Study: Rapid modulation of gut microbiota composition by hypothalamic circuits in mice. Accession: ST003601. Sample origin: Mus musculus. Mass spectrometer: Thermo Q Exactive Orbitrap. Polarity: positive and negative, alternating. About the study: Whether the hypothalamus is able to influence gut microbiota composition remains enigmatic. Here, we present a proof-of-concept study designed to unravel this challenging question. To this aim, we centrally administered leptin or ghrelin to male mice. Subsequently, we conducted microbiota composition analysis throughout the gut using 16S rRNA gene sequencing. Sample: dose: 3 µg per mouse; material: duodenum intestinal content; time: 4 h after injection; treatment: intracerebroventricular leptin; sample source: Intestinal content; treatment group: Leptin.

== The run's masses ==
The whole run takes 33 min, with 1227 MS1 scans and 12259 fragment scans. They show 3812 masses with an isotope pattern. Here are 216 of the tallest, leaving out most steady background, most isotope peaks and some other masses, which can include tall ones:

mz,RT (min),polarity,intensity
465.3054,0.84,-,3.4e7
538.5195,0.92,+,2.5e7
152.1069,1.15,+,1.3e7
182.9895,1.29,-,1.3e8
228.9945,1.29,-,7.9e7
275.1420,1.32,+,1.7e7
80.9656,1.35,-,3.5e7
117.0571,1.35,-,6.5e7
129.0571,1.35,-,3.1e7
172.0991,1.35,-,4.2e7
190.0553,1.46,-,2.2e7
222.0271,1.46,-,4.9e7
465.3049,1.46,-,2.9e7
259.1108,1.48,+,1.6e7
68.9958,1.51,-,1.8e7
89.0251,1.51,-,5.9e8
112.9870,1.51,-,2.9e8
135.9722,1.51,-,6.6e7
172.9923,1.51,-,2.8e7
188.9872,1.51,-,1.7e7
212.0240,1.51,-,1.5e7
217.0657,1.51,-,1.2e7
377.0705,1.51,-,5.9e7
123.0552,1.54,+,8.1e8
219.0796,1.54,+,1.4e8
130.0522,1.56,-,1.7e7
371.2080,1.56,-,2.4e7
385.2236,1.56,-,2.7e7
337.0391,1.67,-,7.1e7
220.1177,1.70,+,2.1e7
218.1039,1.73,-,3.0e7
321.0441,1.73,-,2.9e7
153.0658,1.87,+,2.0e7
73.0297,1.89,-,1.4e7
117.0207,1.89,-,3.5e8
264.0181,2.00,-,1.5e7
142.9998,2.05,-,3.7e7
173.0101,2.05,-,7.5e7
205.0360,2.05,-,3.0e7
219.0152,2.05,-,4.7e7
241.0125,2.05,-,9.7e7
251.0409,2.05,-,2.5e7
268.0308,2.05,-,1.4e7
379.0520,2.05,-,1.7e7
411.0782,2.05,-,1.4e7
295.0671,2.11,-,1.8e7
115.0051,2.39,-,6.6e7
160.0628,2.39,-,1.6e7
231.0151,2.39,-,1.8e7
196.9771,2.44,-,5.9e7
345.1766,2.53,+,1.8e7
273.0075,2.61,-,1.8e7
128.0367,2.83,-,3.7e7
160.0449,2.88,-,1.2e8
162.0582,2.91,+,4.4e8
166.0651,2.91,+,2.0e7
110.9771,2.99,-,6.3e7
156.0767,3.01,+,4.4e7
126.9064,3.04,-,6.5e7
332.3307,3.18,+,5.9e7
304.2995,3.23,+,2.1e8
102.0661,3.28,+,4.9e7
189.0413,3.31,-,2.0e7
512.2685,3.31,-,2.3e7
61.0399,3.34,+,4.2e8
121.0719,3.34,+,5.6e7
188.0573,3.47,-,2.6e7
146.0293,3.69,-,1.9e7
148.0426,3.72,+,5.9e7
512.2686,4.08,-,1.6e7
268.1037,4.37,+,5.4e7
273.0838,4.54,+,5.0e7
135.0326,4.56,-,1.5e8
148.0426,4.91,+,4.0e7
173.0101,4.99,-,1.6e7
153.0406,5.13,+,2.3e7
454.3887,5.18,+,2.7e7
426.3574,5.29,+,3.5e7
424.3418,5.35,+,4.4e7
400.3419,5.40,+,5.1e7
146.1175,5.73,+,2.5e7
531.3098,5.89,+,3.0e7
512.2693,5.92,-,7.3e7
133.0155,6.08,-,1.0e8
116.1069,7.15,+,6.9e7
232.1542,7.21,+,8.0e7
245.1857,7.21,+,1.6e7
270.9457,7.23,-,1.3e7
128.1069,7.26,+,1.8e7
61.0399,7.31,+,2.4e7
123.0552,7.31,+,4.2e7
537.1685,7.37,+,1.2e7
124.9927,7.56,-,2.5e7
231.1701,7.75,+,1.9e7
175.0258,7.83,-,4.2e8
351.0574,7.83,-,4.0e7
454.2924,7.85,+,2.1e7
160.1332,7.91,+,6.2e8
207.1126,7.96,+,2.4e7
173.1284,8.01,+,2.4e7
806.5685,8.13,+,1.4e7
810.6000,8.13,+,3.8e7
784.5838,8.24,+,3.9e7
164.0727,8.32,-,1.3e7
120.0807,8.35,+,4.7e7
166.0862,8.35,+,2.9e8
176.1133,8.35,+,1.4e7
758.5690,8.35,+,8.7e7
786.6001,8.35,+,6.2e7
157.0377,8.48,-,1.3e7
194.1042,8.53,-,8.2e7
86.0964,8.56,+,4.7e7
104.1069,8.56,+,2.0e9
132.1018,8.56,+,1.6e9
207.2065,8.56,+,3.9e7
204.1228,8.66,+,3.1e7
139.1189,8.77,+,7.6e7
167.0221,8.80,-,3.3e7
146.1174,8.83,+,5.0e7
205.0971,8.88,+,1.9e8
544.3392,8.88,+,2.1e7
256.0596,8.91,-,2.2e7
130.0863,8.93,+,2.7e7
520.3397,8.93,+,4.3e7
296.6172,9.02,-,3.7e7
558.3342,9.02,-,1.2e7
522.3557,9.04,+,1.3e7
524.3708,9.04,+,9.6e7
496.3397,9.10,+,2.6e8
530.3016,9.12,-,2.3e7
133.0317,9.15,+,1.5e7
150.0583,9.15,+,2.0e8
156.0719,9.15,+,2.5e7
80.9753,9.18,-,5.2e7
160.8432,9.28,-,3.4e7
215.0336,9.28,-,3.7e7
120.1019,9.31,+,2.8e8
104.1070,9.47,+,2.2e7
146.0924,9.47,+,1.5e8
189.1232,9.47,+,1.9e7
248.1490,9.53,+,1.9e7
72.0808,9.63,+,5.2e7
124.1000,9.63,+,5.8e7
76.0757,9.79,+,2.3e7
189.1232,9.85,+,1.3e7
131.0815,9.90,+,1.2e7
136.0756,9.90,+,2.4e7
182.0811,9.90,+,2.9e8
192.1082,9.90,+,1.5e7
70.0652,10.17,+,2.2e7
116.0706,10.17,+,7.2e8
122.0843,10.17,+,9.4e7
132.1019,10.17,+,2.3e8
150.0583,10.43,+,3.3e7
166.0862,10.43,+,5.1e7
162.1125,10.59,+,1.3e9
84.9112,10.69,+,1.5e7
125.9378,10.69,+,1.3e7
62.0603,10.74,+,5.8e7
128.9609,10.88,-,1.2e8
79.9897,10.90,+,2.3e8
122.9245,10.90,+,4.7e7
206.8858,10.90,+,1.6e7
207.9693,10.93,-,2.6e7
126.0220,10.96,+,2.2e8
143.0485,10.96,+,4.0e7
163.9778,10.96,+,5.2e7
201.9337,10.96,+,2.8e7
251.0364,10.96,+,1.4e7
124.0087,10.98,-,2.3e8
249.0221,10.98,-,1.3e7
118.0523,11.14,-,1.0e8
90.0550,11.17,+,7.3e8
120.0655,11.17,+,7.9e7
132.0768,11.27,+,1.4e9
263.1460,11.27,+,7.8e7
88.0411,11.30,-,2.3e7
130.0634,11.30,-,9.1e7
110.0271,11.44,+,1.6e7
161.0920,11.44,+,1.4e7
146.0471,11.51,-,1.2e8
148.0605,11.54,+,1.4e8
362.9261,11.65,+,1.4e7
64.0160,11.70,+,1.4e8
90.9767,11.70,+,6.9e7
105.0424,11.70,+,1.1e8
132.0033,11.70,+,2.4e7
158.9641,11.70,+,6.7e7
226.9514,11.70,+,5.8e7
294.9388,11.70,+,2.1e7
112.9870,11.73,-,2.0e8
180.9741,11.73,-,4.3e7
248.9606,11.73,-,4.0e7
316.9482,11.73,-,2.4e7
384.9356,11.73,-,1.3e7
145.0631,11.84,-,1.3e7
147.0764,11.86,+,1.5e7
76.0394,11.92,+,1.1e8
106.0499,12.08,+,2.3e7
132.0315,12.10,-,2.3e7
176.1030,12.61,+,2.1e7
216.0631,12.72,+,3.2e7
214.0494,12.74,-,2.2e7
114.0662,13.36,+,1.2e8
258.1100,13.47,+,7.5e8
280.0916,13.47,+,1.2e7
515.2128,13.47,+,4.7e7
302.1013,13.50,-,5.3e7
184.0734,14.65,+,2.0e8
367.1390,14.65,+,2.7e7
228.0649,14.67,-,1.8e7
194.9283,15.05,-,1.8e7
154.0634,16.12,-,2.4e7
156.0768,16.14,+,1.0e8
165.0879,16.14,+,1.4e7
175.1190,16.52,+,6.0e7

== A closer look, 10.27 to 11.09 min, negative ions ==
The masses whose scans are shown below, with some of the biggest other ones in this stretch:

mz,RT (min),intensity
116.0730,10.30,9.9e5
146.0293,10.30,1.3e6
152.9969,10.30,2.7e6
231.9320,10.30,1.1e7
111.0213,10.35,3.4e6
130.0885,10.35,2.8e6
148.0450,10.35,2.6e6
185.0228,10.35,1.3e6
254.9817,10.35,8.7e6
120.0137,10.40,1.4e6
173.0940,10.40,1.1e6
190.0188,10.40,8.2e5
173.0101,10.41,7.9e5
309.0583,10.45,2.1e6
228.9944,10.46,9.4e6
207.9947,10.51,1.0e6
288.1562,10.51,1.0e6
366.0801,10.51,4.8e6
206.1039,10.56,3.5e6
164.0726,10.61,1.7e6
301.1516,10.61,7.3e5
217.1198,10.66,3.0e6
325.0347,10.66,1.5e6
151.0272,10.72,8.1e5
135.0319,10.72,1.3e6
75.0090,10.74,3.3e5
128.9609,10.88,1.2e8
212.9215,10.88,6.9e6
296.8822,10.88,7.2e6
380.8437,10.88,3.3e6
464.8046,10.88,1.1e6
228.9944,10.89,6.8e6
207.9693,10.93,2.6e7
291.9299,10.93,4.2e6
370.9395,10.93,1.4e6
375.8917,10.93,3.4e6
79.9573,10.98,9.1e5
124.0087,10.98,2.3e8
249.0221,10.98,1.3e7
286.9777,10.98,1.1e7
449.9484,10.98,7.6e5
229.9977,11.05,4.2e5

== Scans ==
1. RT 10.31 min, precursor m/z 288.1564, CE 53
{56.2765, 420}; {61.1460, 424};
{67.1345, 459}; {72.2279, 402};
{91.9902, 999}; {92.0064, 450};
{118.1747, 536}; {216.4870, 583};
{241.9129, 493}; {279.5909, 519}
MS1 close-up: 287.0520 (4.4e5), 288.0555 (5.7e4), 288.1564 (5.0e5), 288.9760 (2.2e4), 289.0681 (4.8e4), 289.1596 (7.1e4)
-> Composition C12H22N3O5-; not identified further. This scan alone may not settle the call. Some main peaks are unassigned, so the spectrum may be mixed.

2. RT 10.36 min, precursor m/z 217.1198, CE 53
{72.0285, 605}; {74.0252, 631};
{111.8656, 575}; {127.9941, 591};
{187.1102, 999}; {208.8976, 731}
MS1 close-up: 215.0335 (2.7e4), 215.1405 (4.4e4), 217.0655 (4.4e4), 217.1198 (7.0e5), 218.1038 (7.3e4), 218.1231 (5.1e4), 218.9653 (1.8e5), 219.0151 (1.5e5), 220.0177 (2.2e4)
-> Tentative composition C9H17N2O4-. This scan alone may not settle the call. Some main peaks are unassigned, so the spectrum may be mixed.

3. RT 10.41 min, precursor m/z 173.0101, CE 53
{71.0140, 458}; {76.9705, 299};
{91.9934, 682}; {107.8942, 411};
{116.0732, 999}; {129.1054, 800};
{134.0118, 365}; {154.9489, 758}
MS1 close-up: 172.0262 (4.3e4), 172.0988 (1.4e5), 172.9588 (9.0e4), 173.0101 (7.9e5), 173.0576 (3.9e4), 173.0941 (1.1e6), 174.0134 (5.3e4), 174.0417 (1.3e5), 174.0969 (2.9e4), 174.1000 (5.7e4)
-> Reads as inorganic or metal-containing ion. This scan alone may not settle the call. The spectrum may be mixed.

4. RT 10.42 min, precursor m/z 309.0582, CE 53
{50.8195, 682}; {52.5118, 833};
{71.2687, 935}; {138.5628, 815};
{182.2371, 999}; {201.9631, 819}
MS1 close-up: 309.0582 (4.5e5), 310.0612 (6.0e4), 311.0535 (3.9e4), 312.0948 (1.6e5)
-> Composition C10H17N2O5S2-; not identified further. This scan alone may not settle the call. Some main peaks are unassigned, so the spectrum may be mixed.

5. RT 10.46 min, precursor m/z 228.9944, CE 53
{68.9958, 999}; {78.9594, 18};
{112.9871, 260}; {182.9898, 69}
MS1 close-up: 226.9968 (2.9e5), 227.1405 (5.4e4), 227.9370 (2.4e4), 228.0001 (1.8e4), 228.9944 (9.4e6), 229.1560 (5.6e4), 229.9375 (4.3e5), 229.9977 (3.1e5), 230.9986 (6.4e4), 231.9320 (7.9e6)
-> Tentative composition C4H3F6O4-.
Peak formulas, by exact mass:
- 182.9898 C3HF6O2-
- 68.9958 CF3-

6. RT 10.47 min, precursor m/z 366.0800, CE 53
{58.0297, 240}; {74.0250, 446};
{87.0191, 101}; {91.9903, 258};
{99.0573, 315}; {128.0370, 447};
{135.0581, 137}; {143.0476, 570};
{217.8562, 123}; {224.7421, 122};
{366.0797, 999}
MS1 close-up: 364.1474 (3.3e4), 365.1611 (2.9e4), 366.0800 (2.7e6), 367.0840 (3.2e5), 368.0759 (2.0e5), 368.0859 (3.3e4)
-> Fragments with one fitting formula: 74.0250 C2H4NO2-, 58.0297 C2H4NO-. Commonly read as 74.0250 (glycinate), though other structures fit. No confident formula. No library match.

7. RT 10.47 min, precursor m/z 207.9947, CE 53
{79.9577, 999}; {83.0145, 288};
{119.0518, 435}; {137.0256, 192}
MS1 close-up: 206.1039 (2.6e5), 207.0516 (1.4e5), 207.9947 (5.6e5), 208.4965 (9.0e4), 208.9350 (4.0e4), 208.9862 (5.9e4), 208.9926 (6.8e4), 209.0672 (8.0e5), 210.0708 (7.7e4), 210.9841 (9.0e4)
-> Reads as multiply charged ion. Another ion of the same compound would help confirm this.

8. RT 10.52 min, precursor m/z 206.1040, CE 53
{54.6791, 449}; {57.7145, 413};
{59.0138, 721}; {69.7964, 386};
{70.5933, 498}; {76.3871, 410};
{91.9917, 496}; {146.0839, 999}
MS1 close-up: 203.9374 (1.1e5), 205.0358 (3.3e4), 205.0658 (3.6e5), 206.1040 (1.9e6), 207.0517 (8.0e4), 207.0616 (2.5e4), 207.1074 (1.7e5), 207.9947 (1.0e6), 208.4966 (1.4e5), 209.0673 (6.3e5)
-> Tentative composition C8H16NO5-. Some main peaks are unassigned, so the spectrum may be mixed.

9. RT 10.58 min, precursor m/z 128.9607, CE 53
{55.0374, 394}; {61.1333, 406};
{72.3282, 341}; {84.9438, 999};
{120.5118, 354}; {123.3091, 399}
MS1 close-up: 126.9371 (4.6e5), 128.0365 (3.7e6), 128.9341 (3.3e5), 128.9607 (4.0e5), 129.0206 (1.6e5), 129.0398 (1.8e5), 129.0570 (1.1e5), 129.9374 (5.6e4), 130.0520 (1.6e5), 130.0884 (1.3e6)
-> Reads as inorganic or metal-containing ion. This scan alone may not settle the call. The spectrum may be mixed.

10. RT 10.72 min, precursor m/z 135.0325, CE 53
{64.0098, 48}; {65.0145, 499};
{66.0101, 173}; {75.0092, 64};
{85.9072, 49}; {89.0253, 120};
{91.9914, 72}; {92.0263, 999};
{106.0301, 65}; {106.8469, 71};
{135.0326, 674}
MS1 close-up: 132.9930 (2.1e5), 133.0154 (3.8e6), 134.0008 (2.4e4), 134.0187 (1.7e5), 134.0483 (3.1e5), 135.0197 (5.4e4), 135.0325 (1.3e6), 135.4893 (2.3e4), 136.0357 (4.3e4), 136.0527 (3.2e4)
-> Precursor loses HNCO to 92.0263. No confident formula. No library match.

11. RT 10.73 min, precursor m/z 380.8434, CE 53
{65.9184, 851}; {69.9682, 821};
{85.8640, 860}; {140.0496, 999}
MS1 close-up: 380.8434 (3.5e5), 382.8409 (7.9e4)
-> Reads as inorganic or metal-containing ion.

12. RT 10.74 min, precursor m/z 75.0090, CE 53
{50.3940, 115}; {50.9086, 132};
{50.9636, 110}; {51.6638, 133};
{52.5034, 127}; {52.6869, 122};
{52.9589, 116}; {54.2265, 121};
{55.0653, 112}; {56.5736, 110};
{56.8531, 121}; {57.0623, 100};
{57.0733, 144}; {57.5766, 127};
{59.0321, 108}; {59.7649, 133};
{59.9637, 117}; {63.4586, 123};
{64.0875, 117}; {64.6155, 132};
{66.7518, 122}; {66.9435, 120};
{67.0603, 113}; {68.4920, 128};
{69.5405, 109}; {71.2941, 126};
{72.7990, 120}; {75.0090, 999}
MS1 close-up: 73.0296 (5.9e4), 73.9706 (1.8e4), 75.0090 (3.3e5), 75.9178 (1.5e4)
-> Tentative composition C2H3O3-. This scan alone may not settle the call. Some main peaks are unassigned, so the spectrum may be mixed.

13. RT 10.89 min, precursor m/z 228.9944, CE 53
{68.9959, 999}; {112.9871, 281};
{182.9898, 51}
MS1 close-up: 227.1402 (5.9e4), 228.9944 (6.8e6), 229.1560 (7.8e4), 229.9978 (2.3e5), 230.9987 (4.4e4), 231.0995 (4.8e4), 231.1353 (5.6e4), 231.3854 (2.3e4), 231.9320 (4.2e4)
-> Tentative composition C4H3F6O4-.
Peak formulas, by exact mass:
- 68.9959 CF3-

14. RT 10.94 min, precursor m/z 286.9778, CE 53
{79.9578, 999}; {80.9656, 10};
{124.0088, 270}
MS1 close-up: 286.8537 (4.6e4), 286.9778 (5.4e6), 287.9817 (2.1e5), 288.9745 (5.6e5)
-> Reads as inorganic or metal-containing ion. This scan alone may not settle the call.

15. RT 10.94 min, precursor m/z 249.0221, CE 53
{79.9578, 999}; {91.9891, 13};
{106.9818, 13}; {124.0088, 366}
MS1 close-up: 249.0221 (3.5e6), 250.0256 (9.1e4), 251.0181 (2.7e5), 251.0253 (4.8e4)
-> Probably not a sample metabolite as such: calcium adduct ion, CaC12H7N3O-. This scan alone may not settle the call.

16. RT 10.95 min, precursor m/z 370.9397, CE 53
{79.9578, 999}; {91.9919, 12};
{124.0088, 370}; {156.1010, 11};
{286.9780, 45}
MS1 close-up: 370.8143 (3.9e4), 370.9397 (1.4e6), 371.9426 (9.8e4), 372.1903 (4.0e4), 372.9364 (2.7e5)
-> Reads as inorganic or metal-containing ion.

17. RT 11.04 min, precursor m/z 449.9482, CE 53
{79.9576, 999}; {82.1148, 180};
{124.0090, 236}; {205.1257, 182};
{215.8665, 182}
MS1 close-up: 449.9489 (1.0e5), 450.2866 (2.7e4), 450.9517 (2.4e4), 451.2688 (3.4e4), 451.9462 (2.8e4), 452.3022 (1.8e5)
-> Reads as inorganic or metal-containing ion. This scan alone may not settle the call.

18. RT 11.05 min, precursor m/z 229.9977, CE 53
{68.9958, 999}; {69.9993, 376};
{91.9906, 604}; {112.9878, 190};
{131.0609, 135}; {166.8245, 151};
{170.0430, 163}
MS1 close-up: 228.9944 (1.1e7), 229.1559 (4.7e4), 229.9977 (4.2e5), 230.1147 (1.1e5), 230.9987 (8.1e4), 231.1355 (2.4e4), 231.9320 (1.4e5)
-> Tentative composition C4H3F6O4-. The selected precursor is its M+1 isotope peak.

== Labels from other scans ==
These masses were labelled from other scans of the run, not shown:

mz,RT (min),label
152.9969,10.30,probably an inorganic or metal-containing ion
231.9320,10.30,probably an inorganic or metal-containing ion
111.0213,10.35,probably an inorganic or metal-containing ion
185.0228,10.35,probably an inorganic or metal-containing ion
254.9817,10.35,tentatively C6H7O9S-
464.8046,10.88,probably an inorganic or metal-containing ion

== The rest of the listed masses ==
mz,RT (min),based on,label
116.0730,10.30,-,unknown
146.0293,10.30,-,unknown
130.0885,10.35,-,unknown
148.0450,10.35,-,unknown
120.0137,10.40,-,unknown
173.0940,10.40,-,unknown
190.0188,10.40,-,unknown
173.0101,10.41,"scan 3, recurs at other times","probably an inorganic or metal-containing ion (perhaps background, or a peak's tail)"
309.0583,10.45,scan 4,probably C10H17N2O5S2- (the spectrum may be mixed)
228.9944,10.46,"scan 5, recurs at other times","tentatively C4H3F6O4- (perhaps background, or a peak's tail)"
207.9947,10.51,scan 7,probably a multiply charged ion
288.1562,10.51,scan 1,probably C12H22N3O5- (the spectrum may be mixed)
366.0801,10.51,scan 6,unknown
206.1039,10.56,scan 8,tentatively C8H16NO5- (the spectrum may be mixed)
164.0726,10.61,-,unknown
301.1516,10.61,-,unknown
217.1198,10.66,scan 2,tentatively C9H17N2O4- (the spectrum may be mixed)
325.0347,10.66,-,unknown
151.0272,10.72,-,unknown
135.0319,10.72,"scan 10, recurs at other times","unknown (perhaps background, or a peak's tail)"
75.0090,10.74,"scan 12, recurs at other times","tentatively C2H3O3- (the spectrum may be mixed) (perhaps background, or a peak's tail)"
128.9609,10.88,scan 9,probably an inorganic or metal-containing ion
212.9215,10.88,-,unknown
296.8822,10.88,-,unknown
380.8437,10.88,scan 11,probably an inorganic or metal-containing ion
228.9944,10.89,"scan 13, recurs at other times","tentatively C4H3F6O4- (perhaps background, or a peak's tail)"
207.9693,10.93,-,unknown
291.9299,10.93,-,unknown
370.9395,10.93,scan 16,probably an inorganic or metal-containing ion
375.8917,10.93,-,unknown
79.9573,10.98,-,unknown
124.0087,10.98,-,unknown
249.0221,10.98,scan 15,probably a calcium adduct ion
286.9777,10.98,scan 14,probably an inorganic or metal-containing ion
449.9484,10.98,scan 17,probably an inorganic or metal-containing ion
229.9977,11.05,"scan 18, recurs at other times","perhaps an isotope peak of C4H3F6O4- (perhaps background, or a peak's tail)"